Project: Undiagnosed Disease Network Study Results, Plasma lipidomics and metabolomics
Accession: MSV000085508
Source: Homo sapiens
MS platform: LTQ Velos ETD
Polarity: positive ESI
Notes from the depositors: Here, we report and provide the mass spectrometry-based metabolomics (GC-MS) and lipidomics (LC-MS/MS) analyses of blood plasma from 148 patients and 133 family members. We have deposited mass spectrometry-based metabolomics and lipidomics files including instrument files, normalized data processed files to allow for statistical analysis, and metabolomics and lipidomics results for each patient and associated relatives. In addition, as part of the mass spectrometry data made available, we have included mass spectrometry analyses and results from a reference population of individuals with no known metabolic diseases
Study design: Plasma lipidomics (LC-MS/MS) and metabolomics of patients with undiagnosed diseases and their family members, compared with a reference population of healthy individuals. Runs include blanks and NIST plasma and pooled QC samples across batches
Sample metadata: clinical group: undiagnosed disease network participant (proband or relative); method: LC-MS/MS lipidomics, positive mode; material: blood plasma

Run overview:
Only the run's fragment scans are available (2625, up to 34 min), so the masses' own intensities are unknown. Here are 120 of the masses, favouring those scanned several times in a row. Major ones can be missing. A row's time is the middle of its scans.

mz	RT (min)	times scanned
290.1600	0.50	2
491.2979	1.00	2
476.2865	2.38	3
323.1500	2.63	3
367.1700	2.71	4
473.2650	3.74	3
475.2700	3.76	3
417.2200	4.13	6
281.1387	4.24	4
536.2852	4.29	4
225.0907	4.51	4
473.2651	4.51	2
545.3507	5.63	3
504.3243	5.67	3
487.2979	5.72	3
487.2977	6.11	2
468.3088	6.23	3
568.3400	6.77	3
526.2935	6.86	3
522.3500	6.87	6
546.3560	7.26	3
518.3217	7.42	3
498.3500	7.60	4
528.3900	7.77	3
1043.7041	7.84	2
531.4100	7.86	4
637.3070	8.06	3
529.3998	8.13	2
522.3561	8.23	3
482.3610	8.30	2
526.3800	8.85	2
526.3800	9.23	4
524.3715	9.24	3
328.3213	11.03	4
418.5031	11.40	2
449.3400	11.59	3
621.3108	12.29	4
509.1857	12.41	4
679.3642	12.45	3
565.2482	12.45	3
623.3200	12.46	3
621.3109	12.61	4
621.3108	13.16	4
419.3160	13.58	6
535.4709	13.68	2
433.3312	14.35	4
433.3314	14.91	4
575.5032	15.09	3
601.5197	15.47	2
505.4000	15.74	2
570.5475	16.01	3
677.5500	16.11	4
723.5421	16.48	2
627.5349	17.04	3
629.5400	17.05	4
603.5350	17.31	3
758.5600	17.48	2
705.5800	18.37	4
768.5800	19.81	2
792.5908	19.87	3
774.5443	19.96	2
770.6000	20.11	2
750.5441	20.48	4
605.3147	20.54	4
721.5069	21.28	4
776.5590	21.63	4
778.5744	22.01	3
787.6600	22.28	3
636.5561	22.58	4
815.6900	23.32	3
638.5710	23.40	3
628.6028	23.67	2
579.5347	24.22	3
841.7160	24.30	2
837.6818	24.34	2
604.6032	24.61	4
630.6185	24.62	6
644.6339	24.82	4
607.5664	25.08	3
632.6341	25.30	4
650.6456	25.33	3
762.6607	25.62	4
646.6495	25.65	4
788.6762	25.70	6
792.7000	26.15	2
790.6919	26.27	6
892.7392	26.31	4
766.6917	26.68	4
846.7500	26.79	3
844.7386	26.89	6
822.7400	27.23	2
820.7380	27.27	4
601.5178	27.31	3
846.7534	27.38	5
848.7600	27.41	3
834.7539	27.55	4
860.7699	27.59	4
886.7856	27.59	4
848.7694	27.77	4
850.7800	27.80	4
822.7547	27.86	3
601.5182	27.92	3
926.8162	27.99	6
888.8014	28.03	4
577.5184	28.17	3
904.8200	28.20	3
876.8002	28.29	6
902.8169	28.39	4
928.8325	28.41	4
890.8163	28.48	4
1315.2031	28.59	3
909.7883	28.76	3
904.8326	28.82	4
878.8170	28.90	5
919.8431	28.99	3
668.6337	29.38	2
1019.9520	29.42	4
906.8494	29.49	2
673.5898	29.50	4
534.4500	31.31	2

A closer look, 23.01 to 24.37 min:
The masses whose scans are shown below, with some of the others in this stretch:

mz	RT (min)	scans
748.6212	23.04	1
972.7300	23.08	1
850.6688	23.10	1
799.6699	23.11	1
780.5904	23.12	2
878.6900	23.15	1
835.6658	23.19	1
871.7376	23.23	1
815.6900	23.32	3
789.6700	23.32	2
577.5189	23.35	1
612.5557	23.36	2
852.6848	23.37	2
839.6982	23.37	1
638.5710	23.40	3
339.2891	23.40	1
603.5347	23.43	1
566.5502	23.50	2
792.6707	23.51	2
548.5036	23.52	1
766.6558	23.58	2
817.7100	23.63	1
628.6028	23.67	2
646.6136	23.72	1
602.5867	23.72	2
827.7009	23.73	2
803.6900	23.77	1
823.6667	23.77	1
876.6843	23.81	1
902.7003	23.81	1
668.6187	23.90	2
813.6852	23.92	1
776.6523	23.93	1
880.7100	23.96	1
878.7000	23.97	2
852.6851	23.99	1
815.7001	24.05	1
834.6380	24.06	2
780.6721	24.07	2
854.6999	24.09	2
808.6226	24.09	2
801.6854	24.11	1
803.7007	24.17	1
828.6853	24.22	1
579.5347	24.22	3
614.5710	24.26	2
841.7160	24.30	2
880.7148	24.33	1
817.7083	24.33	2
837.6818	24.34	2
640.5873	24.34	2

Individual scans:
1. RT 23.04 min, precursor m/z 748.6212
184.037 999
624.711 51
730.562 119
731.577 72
Best ion formula, uncertain: C42H87NO7P+. Confidence 0.56.

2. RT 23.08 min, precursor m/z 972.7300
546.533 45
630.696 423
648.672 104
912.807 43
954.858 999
Best ion formula, uncertain: C54H102NO13+. A better scan would help confirm this. Some main peaks are unassigned, so the spectrum may be mixed.

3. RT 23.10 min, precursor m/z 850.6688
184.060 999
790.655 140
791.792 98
A weak lead: PC 42:3, C50H94NO8P, [M+H-H2O]+. Confidence 0.61.

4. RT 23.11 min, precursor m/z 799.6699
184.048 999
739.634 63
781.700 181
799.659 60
Best ion formula, uncertain: C46H92N2O6P+. A better scan would help confirm this.

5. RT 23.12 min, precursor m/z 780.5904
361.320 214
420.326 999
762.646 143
Best ion formula, uncertain: C45H83NO7P+. Confidence 0.86. Class: Glycerophospholipids.

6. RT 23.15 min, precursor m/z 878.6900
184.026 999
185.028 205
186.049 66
Best ion formula, uncertain: C52H95NO7P+. The selected precursor is its M+2 isotope peak.

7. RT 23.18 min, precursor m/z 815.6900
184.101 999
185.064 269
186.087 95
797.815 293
A weak lead: SM 42:2;O2, C47H93N2O6P, [M+H]+. The selected precursor is its M+2 isotope peak. Confidence 0.67.

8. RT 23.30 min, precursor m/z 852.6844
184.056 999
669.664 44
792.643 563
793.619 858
Best ion formula, uncertain: C50H95NO7P+. A better scan would help confirm this.

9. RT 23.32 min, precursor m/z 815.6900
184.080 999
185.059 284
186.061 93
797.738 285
Best ion formula, uncertain: C47H94N2O6P+. The selected precursor is its M+2 isotope peak.

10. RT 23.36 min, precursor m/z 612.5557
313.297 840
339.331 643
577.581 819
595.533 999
Composition C37H74NO5+; not identified further. Confidence 0.93. Class: Glycerolipids. A better scan would help confirm this.

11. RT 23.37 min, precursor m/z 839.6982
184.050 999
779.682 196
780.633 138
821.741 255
Probably SM 44:3;O2, C49H95N2O6P, as [M+H]+. A better scan would help confirm this. Confidence 0.74.

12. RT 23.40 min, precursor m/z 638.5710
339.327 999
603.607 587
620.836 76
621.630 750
Best ion formula, uncertain: C39H76NO5+. A better scan would help confirm this. Some main peaks are unassigned, so the spectrum may be mixed.

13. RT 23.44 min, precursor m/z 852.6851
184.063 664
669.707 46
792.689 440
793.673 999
Best ion formula, uncertain: C50H95NO7P+. A better scan would help confirm this.

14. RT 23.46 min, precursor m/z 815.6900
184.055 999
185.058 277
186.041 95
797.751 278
Best ion formula, uncertain: C47H94N2O6P+. The selected precursor is its M+2 isotope peak.

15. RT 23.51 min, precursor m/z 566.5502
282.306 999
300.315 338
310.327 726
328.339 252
Best ion formula, uncertain: C36H72NO3+. Some main peaks are unassigned, so the spectrum may be mixed.

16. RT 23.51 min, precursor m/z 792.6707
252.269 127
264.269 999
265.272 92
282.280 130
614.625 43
Probably HexCer 42:2;O2, C48H91NO8, as [M+H-H2O]+. Confidence 0.82.

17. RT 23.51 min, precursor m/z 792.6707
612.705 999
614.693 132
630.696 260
Composition C48H90NO7+; not identified further. A better scan would help confirm this. Some main peaks are unassigned, so the spectrum may be mixed.

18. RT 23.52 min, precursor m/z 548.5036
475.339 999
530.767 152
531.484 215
Composition C35H66NO3+; not identified further. A better scan would help confirm this. Some main peaks are unassigned, so the spectrum may be mixed.

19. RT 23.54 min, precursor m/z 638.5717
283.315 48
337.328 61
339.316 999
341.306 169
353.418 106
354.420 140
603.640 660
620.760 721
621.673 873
Best ion formula, uncertain: C39H76NO5+. A better scan would help confirm this. Some main peaks are unassigned, so the spectrum may be mixed.

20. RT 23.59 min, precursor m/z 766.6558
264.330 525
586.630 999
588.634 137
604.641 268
A weak lead: HexCer 40:1;O2, C46H89NO8, [M+H-H2O]+. Confidence 0.62.

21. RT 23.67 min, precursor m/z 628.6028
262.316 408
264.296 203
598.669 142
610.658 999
Likely inorganic or metal-containing ion. A better scan would help confirm this. Confidence 0.78.

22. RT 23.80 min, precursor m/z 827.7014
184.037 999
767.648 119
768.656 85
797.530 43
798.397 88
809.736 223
A weak lead: SM 43:2;O2, C48H95N2O6P, [M+H]+. A better scan would help confirm this. Confidence 0.68.

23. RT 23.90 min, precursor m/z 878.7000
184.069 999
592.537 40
Best ion formula, uncertain: C52H97NO7P+. Some main peaks are unassigned, so the spectrum may be mixed.

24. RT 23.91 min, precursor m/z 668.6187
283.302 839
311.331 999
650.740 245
Composition C41H82NO5+; not identified further. A better scan would help confirm this.

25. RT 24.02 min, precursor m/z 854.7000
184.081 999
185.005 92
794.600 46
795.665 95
Best ion formula, uncertain: C50H97NO7P+. A better scan would help confirm this.

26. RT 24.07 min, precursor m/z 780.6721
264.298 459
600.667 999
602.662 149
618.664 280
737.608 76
Composition C47H90NO7+; not identified further. A better scan would help confirm this.

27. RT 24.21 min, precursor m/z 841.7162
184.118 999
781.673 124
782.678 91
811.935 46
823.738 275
Best ion formula, uncertain: C49H98N2O6P+. A better scan would help confirm this. Some main peaks are unassigned, so the spectrum may be mixed.

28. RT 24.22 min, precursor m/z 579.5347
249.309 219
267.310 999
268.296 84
Composition C37H71O4+; not identified further. A better scan would help confirm this.

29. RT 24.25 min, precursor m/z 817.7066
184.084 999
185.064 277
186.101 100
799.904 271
A weak lead: SM 42:1;O2, C47H95N2O6P, [M+H]+. The selected precursor is its M+2 isotope peak. Confidence 0.61.

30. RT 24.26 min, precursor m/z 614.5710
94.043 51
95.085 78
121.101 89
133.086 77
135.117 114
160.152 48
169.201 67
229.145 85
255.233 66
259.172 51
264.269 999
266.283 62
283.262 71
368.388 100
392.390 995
Best ion formula, uncertain: C37H76NO5+. Confidence 0.57.

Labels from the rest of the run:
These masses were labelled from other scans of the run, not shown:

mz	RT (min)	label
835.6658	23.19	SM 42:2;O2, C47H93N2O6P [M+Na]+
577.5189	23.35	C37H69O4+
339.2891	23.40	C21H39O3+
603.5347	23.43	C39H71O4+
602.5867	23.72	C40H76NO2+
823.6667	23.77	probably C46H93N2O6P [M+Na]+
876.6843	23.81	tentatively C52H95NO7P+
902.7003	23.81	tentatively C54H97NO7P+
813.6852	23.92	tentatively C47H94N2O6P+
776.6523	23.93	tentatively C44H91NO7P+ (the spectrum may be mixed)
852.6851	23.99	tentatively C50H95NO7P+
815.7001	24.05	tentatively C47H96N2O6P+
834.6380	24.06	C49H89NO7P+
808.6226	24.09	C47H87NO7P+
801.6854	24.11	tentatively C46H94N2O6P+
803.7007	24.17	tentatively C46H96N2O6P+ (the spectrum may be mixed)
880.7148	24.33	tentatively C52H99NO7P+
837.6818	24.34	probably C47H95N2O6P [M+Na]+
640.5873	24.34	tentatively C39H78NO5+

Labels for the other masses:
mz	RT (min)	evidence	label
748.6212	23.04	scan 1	tentatively C42H87NO7P+
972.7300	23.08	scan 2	tentatively C54H102NO13+ (the spectrum may be mixed)
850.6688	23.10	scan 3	tentatively PC 42:3, C50H94NO8P [M+H-H2O]+
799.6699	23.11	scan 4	tentatively C46H92N2O6P+
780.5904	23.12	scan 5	tentatively C45H83NO7P+
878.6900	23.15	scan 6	perhaps an isotope peak of C52H95NO7P+
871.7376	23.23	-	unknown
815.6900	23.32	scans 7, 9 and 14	perhaps an isotope peak of C47H94N2O6P+
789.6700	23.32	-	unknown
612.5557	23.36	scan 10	probably C37H74NO5+
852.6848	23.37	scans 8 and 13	tentatively C50H95NO7P+
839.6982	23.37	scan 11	likely SM 44:3;O2, C49H95N2O6P [M+H]+
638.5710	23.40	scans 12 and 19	tentatively C39H76NO5+ (the spectrum may be mixed)
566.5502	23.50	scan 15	tentatively C36H72NO3+ (the spectrum may be mixed)
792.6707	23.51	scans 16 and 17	likely HexCer 42:2;O2, C48H91NO8 [M+H-H2O]+
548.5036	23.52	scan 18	probably C35H66NO3+ (the spectrum may be mixed)
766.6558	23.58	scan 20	tentatively HexCer 40:1;O2, C46H89NO8 [M+H-H2O]+
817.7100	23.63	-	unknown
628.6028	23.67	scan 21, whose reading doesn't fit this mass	unknown
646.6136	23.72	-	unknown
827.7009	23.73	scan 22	tentatively SM 43:2;O2, C48H95N2O6P [M+H]+
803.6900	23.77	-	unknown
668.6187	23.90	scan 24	probably C41H82NO5+
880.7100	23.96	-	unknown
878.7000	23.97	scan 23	tentatively C52H97NO7P+ (the spectrum may be mixed)
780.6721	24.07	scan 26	probably C47H90NO7+
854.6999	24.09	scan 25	tentatively C50H97NO7P+
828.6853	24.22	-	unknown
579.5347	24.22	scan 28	probably C37H71O4+
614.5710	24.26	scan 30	tentatively C37H76NO5+
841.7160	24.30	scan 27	tentatively C49H98N2O6P+ (the spectrum may be mixed)
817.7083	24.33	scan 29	perhaps an isotope peak of C47H96N2O6P+